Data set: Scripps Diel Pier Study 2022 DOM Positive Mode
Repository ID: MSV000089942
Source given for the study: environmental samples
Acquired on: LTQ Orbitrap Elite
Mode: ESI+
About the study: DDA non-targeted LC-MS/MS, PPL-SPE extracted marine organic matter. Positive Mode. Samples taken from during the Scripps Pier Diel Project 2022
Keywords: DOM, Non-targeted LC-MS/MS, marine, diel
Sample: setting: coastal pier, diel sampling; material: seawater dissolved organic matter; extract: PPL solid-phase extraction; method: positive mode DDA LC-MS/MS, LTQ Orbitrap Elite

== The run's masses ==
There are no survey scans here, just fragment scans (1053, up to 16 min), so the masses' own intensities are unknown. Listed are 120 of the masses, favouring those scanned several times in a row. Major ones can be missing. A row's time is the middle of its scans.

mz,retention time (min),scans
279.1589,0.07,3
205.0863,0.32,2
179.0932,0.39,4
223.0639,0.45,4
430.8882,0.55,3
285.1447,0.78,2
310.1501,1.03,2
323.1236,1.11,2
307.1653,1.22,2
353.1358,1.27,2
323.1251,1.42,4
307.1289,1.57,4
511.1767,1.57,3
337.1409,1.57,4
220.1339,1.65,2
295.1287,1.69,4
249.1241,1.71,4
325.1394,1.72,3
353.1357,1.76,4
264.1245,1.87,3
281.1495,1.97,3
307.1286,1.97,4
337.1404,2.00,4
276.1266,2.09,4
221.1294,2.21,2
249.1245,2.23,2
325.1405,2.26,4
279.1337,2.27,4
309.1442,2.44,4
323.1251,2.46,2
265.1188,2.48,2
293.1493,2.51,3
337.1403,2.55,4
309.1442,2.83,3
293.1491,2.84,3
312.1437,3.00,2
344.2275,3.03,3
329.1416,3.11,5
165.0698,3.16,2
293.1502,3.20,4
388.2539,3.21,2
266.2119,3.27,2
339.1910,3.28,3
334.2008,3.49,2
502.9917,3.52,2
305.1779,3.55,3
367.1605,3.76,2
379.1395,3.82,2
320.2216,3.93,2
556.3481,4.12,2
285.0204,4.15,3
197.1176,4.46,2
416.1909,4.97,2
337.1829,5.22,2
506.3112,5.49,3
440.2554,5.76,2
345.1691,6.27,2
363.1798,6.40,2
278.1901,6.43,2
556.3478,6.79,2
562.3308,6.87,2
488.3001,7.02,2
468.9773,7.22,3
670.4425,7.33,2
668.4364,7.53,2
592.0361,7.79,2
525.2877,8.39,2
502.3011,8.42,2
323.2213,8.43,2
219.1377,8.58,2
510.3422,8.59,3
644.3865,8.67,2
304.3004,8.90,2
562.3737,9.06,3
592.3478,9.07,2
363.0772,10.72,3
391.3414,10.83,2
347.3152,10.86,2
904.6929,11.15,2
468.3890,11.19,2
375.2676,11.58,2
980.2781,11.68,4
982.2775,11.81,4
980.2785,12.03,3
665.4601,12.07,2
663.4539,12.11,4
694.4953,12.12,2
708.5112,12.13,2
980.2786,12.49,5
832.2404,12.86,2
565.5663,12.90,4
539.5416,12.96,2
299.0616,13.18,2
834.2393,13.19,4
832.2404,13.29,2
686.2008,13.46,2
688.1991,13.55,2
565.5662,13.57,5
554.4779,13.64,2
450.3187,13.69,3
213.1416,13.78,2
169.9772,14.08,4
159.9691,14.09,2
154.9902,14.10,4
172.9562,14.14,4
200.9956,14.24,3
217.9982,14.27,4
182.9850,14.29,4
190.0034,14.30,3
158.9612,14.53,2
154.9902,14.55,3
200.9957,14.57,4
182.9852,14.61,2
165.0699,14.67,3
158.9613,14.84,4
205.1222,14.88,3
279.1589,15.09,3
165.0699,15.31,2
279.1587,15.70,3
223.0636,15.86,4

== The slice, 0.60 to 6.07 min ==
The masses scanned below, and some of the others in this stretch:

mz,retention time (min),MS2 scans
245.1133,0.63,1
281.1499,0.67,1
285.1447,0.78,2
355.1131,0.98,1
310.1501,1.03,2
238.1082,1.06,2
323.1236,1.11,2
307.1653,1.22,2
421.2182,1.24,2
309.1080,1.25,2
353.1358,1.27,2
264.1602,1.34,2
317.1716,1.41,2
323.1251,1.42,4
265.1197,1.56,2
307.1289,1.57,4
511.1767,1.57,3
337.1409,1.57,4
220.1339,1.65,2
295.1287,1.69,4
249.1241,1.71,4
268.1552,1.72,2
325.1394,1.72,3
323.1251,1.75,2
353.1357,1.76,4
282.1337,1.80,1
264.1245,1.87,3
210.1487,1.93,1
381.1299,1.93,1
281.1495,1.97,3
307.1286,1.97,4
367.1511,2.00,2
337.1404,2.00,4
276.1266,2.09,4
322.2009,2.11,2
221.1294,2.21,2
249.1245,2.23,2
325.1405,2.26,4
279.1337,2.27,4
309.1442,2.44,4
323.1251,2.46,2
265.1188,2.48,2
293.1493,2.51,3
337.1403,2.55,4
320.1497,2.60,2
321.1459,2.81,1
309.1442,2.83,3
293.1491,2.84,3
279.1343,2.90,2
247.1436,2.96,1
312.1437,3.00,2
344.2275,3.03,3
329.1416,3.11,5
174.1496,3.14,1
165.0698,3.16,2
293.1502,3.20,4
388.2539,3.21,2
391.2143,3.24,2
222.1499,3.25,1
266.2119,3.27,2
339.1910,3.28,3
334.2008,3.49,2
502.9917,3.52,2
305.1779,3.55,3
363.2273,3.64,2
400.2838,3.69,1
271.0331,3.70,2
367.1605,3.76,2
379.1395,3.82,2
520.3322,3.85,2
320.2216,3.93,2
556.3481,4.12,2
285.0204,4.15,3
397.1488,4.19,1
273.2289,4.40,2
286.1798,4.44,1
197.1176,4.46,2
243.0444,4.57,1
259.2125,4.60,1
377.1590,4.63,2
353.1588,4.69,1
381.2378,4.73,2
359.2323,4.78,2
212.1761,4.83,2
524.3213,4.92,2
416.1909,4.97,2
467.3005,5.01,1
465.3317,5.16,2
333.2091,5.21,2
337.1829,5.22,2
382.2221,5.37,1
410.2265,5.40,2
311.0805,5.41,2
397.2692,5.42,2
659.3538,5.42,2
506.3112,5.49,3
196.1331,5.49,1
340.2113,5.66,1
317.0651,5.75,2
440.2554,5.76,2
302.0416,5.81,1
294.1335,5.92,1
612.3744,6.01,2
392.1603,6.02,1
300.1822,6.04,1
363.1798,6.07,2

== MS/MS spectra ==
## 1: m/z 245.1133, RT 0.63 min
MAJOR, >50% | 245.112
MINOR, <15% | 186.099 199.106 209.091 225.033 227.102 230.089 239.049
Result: [M+H]+ of C10H16N2O5: palythine, COC1C(=N)CC(O)(CO)CC1=NCC(=O)O. (p = 0.91). Class: Carboxylic acids and derivatives.
Ranked candidates for C10H16N2O5 [M+H]+: palythine, COC1C(=N)CC(O)(CO)CC1=NCC(=O)O (0.91) | none of these (0.09)
Peak formulas, by exact mass: 245.112 = C10H17N2O5+ precursor | 230.089 = C9H14N2O5+• | 227.102 = C10H15N2O4+ loss of H2O | 209.091 = C10H13N2O3+ loss of 2 H2O

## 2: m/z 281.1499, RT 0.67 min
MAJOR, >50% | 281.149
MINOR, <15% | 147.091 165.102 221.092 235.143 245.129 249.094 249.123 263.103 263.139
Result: Ion formula C14H21N2O4+; adduct and structure open. (p = 0.99).
Peak formulas, by exact mass: 281.149 = C14H21N2O4+ precursor | 263.139 = C14H19N2O3+ loss of H2O | 249.123 = C13H17N2O3+ loss of CH4O | 235.143 = C13H19N2O2+ loss of CH2O2 | 221.092 = C11H13N2O3+ loss of C3H8O | 165.102 = C9H13N2O+ | 147.091 = C9H11N2+

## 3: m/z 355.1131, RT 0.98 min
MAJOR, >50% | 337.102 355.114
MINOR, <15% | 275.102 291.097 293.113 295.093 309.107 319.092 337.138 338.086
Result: Ion C15H19N2O8+, likely [M+H]+ of C15H18N2O8; structure open. (p = 0.87).
Ranked candidates for C15H18N2O8 [M+H]+: O=C(O)CCCC(NC=CC1=CC(C(=O)O)=NC(C(=O)O)C1)C(=O)O (in silico) (0.08) | Nc1c(CC(=O)O)c(N)c(CC(=O)O)c(CC(=O)O)c1CCC(=O)O (0.04) | Nc1c(CCC(=O)O)c(CC(=O)O)c(N)c(CC(=O)O)c1CC(=O)O (0.03) | none of these (0.85)
Peak formulas, by exact mass: 355.114 = C15H19N2O8+ precursor | 337.102 = C15H17N2O7+ loss of H2O | 319.092 = C15H15N2O6+ loss of 2 H2O | 309.107 = C14H17N2O6+ loss of CH2O2 | 291.097 = C14H15N2O5+ loss of CH2O2 + H2O | 275.102 = C14H15N2O4+ loss of CH4O4

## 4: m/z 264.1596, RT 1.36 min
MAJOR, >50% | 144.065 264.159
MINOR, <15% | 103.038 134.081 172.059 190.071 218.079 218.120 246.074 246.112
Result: Ion formula C15H22NO3+; adduct and structure open. (p = 0.94).
Peak formulas, by exact mass: 264.159 = C15H22NO3+ precursor | 144.065 = C6H10NO3+

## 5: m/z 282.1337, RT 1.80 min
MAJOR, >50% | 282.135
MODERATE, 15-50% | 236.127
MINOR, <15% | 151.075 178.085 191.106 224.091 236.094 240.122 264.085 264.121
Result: Precursor loses C2H2O to 240.122, CH2O2 to 236.127. By mass alone: 151.075 C9H11O2+. No formula scored well. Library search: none.

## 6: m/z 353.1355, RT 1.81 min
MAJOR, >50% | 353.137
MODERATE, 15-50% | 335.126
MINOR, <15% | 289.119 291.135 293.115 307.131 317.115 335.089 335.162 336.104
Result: Precursor loses 2 H2O to 317.115, CH2O2 + H2O to 289.119. No formula scored well. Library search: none.

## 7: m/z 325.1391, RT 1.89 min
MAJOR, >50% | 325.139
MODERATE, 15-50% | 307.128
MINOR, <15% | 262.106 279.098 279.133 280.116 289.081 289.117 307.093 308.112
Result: Ion C15H21N2O6+, likely [M+H]+ of C15H20N2O6; structure open. (p = 0.80).
Peak formulas, by exact mass: 325.139 = C15H21N2O6+ precursor | 308.112 = C15H18NO6+ loss of NH3 | 307.128 = C15H19N2O5+ loss of H2O | 289.117 = C15H17N2O4+ loss of 2 H2O | 280.116 = C14H18NO5+ loss of CH3NO | 279.133 = C14H19N2O4+ loss of CH2O2 | 262.106 = C14H16NO4+ loss of CH5NO2

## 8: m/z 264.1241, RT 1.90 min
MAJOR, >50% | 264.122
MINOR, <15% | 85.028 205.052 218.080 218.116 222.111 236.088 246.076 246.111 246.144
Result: Ion C14H18NO4+, likely [M+H]+ of C14H17NO4; structure open. (p = 0.72).
Peak formulas, by exact mass: 264.122 = C14H18NO4+ precursor | 246.111 = C14H16NO3+ loss of H2O | 222.111 = C12H16NO3+ loss of C2H2O | 218.116 = C13H16NO2+ loss of CH2O2 | 218.080 = C12H12NO3+ loss of C2H6O | 85.028 = C4H5O2+

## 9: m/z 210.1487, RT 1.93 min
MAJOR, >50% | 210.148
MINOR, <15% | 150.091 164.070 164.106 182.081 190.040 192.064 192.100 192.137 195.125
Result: Ion C12H20NO2+, likely [M+H]+ of C12H19NO2; structure open.

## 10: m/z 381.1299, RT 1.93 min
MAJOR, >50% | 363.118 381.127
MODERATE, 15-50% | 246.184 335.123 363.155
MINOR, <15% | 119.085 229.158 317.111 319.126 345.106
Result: Reads as metal adduct ion. (p = 0.64)

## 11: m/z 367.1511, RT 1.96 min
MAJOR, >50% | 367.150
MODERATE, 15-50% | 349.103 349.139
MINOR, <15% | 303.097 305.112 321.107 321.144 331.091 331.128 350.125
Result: Precursor loses H2O to 349.139, 2 H2O to 331.128, CH2O2 to 321.144. No formula scored well. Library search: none.

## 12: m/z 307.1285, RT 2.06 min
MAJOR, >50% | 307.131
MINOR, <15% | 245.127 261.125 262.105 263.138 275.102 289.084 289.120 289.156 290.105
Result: Precursor loses CH4O to 275.102, CO2 to 263.138. No formula scored well. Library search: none.

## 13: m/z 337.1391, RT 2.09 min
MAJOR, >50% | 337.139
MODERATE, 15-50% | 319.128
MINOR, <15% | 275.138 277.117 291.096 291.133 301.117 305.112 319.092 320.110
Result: Ion formula probably C16H21N2O6+. (p = 0.85).
Peak formulas, by exact mass: 337.139 = C16H21N2O6+ precursor | 319.128 = C16H19N2O5+ loss of H2O | 305.112 = C15H17N2O5+ loss of CH4O | 301.117 = C16H17N2O4+ loss of 2 H2O | 291.133 = C15H19N2O4+ loss of CH2O2 | 291.096 = C14H15N2O5+ loss of C2H6O | 277.117 = C14H17N2O4+ loss of C2H4O2 | 275.138 = C15H19N2O3+ loss of CH2O3

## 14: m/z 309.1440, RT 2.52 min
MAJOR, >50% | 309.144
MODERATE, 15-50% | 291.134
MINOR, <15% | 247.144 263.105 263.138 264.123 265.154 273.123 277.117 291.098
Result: Ion formula C15H21N2O5+; adduct and structure open. (p = 1.00).
Peak formulas, by exact mass: 309.144 = C15H21N2O5+ precursor | 291.134 = C15H19N2O4+ loss of H2O | 277.117 = C14H17N2O4+ loss of CH4O | 273.123 = C15H17N2O3+ loss of 2 H2O | 265.154 = C14H21N2O3+ loss of CO2 | 264.123 = C14H18NO4+ loss of CH3NO | 263.138 = C14H19N2O3+ loss of CH2O2 | 247.144 = C14H19N2O2+ loss of CH2O3

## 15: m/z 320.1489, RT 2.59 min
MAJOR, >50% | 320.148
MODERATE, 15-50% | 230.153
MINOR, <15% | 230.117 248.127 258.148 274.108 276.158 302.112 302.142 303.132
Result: Ion formula C17H22NO5+; adduct and structure open. (p = 0.98).
Peak formulas, by exact mass: 320.148 = C17H22NO5+ precursor | 276.158 = C16H22NO3+ loss of CO2 | 258.148 = C16H20NO2+ loss of CH2O3 | 248.127 = C14H18NO3+ loss of C3H4O2 | 230.153 = C15H20NO+ loss of C2H2O4 | 230.117 = C14H16NO2+ loss of C3H6O3

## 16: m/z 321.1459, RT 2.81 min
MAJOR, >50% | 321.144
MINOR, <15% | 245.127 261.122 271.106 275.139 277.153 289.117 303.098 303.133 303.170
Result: Ion formula C16H21N2O5+; adduct and structure open. (p = 1.00).
Peak formulas, by exact mass: 321.144 = C16H21N2O5+ precursor | 303.133 = C16H19N2O4+ loss of H2O | 289.117 = C15H17N2O4+ loss of CH4O | 277.153 = C15H21N2O3+ loss of CO2 | 261.122 = C14H17N2O3+ loss of C2H4O2 | 245.127 = C14H17N2O2+ loss of C2H4O3

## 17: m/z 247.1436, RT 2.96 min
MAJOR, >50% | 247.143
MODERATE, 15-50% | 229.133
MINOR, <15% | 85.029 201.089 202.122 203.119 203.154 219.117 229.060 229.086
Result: Ion formula C14H19N2O2+; adduct and structure open. (p = 0.99).
Peak formulas, by exact mass: 247.143 = C14H19N2O2+ precursor | 229.133 = C14H17N2O+ loss of H2O | 203.154 = C13H19N2+ loss of CO2 | 202.122 = C13H16NO+ loss of CH3NO

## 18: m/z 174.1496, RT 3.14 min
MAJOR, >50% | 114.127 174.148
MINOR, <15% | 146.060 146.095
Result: Ion C9H20NO2+, likely [M+H]+ of C9H19NO2; structure open. (p = 0.98).
Ranked candidates for C9H19NO2 [M+H]+: 3-(hexylamino)propanoic acid, CCCCCCNCCC(=O)O (0.09) | Imagabalin, CCCC(C)CC(N)CC(=O)O (0.07) | none of these (0.84)
Peak formulas, by exact mass: 174.148 = C9H20NO2+ precursor | 114.127 = C7H16N+ loss of C2H4O2

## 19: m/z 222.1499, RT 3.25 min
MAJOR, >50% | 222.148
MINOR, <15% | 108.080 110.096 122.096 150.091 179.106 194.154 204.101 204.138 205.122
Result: Ion formula C13H20NO2+; adduct and structure open. (p = 0.98).
Peak formulas, by exact mass: 222.148 = C13H20NO2+ precursor | 205.122 = C13H17O2+ loss of NH3 | 204.138 = C13H18NO+ loss of H2O | 194.154 = C12H20NO+ loss of CO | 179.106 = C11H15O2+ loss of C2H5N | 150.091 = C9H12NO+ loss of C4H8O | 122.096 = C8H12N+ | 110.096 = C7H12N+ | 108.080 = C7H10N+

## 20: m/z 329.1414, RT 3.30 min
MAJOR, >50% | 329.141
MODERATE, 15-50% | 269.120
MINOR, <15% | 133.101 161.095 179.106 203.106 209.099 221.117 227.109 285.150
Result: C16H25O5S+ fits the precursor's mass; [M+H]+ of C16H24O5S. Structure not assigned.
Peak formulas, by exact mass: 329.141 = C16H25O5S+ precursor | 285.150 = C15H25O3S+ loss of CO2 | 269.120 = C14H21O3S+ loss of C2H4O2 | 227.109 = C12H19O2S+ | 221.117 = C13H17O3+ | 209.099 = C12H17OS+ | 203.106 = C13H15O2+ | 179.106 = C11H15O2+ | 161.095 = C11H13O+ | 133.101 = C10H13+

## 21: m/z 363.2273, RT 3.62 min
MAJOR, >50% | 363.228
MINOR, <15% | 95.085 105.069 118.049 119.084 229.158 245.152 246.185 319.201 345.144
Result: Ion formula probably C20H31N2O4+. (p = 0.79).
Peak formulas, by exact mass: 363.228 = C20H31N2O4+ precursor | 319.201 = C18H27N2O3+ loss of C2H4O | 246.185 = C16H24NO+ | 245.152 = C16H21O2+ | 229.158 = C16H21O+ | 119.084 = C9H11+ | 118.049 = C4H8NO3+ | 105.069 = C8H9+ | 95.085 = C7H11+

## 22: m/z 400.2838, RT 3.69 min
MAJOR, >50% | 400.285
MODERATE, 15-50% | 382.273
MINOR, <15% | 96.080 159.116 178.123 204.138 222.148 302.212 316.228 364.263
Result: Ion formula C25H38NO3+; adduct and structure open. (p = 1.00).
Peak formulas, by exact mass: 400.285 = C25H38NO3+ precursor | 382.273 = C25H36NO2+ loss of H2O | 364.263 = C25H34NO+ loss of 2 H2O | 222.148 = C13H20NO2+ | 204.138 = C13H18NO+ | 178.123 = C11H16NO+ | 159.116 = C12H15+ | 96.080 = C6H10N+

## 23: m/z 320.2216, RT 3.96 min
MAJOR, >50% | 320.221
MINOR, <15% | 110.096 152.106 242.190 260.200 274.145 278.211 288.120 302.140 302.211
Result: Ion formula C19H30NO3+; adduct and structure open. (p = 1.00).
Peak formulas, by exact mass: 320.221 = C19H30NO3+ precursor | 302.211 = C19H28NO2+ loss of H2O | 278.211 = C17H28NO2+ loss of C2H2O | 260.200 = C17H26NO+ loss of C2H4O2 | 242.190 = C17H24N+ loss of C2H6O3 | 152.106 = C9H14NO+ | 110.096 = C7H12N+

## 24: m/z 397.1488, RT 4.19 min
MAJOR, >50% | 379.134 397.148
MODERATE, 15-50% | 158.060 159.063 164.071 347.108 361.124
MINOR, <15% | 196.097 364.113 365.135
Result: Ion formula probably C19H25O9+. This ion alone may not settle the call.

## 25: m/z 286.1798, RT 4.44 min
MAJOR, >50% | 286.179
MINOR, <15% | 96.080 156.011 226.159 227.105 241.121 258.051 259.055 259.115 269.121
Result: Precursor loses C2H7N to 241.121, C3H9N to 227.105, C2H4O2 to 226.159. By mass alone: 96.080 C6H10N+. No formula scored well. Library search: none.

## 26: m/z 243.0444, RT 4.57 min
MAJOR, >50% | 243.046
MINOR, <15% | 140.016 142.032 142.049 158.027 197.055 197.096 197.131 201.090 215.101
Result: By mass alone: 142.049 C6H8NO3+. No formula scored well. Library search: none.

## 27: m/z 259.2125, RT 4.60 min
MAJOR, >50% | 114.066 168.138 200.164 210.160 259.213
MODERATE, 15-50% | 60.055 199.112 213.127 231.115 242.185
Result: Ion C12H27N4O2+, likely [M+H]+ of C12H26N4O2; structure open. (p = 0.78).
Peak formulas, by exact mass: 259.213 = C12H27N4O2+ precursor | 242.185 = C12H24N3O2+ loss of NH3 | 210.160 = C11H20N3O+ | 200.164 = C11H22NO2+ loss of CH5N3 | 168.138 = C10H18NO+ loss of C2H9N3O | 114.066 = C4H8N3O+

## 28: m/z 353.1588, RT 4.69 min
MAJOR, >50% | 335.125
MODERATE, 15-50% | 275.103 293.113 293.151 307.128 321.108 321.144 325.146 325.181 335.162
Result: No formula scored well. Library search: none.

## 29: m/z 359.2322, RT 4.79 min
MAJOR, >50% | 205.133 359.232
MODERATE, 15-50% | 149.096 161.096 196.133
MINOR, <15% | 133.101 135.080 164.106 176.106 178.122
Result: Ion formula C21H31N2O3+; adduct and structure open. (p = 0.93).
Peak formulas, by exact mass: 359.232 = C21H31N2O3+ precursor | 205.133 = C12H17N2O+ | 196.133 = C11H18NO2+ | 178.122 = C11H16NO+ | 176.106 = C11H14NO+ | 164.106 = C10H14NO+ | 161.096 = C11H13O+ | 149.096 = C10H13O+ | 135.080 = C9H11O+ | 133.101 = C10H13+

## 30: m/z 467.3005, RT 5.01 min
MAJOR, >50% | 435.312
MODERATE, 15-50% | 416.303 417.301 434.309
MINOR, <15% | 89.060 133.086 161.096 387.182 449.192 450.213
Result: By mass alone: 89.060 C4H9O2+. No formula scored well. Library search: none.

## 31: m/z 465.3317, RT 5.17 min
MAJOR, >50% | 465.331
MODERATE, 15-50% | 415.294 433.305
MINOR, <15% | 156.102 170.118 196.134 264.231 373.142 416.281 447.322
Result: Ion formula C26H45N2O5+; adduct and structure open. (p = 0.97).
Peak formulas, by exact mass: 465.331 = C26H45N2O5+ precursor | 447.322 = C26H43N2O4+ loss of H2O | 433.305 = C25H41N2O4+ loss of CH4O | 415.294 = C25H39N2O3+ | 264.231 = C17H30NO+ | 170.118 = C9H16NO2+

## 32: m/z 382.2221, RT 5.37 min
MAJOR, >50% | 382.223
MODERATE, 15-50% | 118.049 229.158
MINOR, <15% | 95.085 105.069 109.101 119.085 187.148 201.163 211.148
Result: Ion C20H32NO6+, likely [M+H]+ of C20H31NO6; structure open. (p = 0.70).
Peak formulas, by exact mass: 382.223 = C20H32NO6+ precursor | 229.158 = C16H21O+ | 201.163 = C15H21+ | 187.148 = C14H19+ | 119.085 = C9H11+ | 118.049 = C4H8NO3+ | 109.101 = C8H13+ | 105.069 = C8H9+ | 95.085 = C7H11+

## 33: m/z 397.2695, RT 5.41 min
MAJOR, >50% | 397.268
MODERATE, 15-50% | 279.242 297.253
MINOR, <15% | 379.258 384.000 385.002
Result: Ion formula probably C21H37N2O5+. (p = 0.57).
Peak formulas, by exact mass: 397.268 = C21H37N2O5+ precursor | 379.258 = C21H35N2O4+ loss of H2O | 297.253 = C17H33N2O2+ | 279.242 = C17H31N2O+

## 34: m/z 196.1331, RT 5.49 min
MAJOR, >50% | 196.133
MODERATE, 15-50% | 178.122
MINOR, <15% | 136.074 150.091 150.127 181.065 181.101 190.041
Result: Ion formula C11H18NO2+; adduct and structure open. (p = 1.00).
Peak formulas, by exact mass: 196.133 = C11H18NO2+ precursor | 178.122 = C11H16NO+ loss of H2O

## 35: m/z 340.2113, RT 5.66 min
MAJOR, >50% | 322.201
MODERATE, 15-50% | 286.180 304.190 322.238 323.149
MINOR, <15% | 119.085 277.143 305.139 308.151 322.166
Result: Ion formula probably C18H30NO5+. (p = 0.79).
Peak formulas, by exact mass: 322.201 = C18H28NO4+ loss of H2O | 304.190 = C18H26NO3+ loss of 2 H2O | 286.180 = C18H24NO2+ loss of 3 H2O | 277.143 = C16H21O4+ | 119.085 = C9H11+

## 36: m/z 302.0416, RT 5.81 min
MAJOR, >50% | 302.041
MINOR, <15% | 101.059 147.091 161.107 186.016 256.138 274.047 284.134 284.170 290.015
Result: By mass alone: 101.059 C5H9O2+. No formula scored well. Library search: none.

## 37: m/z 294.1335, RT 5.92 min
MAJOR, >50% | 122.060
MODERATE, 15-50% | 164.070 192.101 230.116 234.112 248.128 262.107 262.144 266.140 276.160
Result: Ion C15H20NO5+, likely [M+H]+ of C15H19NO5; structure open. (p = 0.84).
Peak formulas, by exact mass: 262.107 = C14H16NO4+ loss of CH4O | 248.128 = C14H18NO3+ loss of CH2O2 | 234.112 = C13H16NO3+ loss of C2H4O2 | 230.116 = C14H16NO2+ loss of CH2O2 + H2O | 192.101 = C11H14NO2+ | 164.070 = C9H10NO2+ | 122.060 = C7H8NO+

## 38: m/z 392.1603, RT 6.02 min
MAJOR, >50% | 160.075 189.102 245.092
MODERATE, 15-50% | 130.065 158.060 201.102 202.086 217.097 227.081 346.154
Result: Ion C22H22N3O4+, likely [M+H]+ of C22H21N3O4; structure open. (p = 0.97).
Ranked candidates for C22H21N3O4 [M+H]+: N#CCCOc1ccc(C2OC(c3c[nH]c4ccccc34)C(=O)NC2CO)cc1 (0.23) | N#CCCOc1ccc(C(O)C2COC(c3c[nH]c4ccccc34)C(=O)N2)cc1 (0.13) | none of these (0.64)
Peak formulas, by exact mass: 346.154 = C21H20N3O2+ loss of CH2O2 | 245.092 = C13H13N2O3+ | 227.081 = C13H11N2O2+ | 217.097 = C12H13N2O2+ | 202.086 = C12H12NO2+ | 201.102 = C12H13N2O+ | 189.102 = C11H13N2O+ | 160.075 = C10H10NO+ | 158.060 = C10H8NO+ | 130.065 = C9H8N+

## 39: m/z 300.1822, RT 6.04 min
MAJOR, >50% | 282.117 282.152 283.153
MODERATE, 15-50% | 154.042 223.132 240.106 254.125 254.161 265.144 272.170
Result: Precursor loses H2O + NH3 to 265.144. No formula scored well. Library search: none.

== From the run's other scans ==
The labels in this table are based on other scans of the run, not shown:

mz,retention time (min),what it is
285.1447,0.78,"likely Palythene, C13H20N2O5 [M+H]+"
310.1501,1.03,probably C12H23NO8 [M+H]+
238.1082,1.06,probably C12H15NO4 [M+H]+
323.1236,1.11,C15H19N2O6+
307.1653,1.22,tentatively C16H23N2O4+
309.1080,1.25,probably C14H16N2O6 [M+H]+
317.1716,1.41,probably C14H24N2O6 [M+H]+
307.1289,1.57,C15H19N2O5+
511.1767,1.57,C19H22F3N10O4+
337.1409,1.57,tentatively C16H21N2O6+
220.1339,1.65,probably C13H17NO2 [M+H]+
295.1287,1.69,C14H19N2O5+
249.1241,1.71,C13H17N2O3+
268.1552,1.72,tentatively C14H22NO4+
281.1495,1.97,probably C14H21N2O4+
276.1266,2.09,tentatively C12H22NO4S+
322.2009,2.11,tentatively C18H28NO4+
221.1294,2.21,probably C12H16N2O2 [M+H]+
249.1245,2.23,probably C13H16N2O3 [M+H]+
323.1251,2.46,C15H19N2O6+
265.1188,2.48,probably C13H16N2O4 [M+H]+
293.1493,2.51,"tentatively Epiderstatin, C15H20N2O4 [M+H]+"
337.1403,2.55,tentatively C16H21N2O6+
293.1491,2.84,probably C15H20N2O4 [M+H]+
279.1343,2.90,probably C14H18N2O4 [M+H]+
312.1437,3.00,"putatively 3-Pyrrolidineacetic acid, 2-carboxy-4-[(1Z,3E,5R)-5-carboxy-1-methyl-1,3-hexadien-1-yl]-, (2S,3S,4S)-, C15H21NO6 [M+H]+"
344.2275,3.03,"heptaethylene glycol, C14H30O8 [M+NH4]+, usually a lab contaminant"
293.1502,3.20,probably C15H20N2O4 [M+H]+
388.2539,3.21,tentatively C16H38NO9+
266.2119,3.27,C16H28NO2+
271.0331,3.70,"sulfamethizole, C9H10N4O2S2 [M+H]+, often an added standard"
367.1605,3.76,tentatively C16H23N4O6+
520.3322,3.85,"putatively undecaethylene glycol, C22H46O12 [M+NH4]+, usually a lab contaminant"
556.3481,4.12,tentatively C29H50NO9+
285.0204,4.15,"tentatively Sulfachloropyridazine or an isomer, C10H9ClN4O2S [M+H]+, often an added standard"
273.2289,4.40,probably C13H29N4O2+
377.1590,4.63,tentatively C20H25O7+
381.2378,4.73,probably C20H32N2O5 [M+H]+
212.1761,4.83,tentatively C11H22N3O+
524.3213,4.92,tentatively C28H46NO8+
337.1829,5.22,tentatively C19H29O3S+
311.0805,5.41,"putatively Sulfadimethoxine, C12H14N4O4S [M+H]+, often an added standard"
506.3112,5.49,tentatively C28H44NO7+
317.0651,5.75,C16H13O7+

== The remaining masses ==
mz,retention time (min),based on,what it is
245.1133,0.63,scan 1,"palythine, C10H16N2O5 [M+H]+"
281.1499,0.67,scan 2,C14H21N2O4+
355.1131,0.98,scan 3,probably C15H18N2O8 [M+H]+
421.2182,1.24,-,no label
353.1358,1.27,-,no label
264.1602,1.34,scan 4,C15H22NO3+
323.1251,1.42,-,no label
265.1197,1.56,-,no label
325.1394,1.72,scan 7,probably C15H20N2O6 [M+H]+
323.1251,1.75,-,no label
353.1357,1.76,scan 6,no label
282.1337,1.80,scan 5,no label
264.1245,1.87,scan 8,probably C14H17NO4 [M+H]+
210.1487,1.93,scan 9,probably C12H19NO2 [M+H]+
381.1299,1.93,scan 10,probably a metal adduct ion
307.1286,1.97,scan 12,no label
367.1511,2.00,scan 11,no label
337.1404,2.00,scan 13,tentatively C16H21N2O6+
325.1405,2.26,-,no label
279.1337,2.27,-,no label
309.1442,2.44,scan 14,C15H21N2O5+
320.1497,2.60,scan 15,C17H22NO5+
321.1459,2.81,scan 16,C16H21N2O5+
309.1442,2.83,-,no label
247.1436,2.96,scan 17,C14H19N2O2+
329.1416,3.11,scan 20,probably C16H24O5S [M+H]+
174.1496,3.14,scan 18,probably C9H19NO2 [M+H]+
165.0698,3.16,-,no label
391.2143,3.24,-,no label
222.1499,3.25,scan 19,C13H20NO2+
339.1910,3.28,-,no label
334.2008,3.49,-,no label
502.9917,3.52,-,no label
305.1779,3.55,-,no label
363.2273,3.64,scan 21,tentatively C20H31N2O4+
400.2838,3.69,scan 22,C25H38NO3+
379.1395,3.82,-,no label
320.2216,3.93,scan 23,C19H30NO3+
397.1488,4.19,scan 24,tentatively C19H25O9+
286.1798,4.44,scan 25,no label
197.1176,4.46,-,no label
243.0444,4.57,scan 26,no label
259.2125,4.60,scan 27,probably C12H26N4O2 [M+H]+
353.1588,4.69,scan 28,no label
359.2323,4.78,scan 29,C21H31N2O3+
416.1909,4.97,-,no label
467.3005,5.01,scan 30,no label
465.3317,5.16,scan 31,C26H45N2O5+
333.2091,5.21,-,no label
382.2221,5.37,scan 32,probably C20H31NO6 [M+H]+
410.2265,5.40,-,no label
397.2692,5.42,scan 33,tentatively C21H37N2O5+
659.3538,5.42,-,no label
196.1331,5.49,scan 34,C11H18NO2+
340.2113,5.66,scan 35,tentatively C18H30NO5+
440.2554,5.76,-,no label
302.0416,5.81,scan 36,no label
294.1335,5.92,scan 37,probably C15H19NO5 [M+H]+
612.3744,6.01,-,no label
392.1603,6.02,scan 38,probably C22H21N3O4 [M+H]+
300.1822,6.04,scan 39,no label
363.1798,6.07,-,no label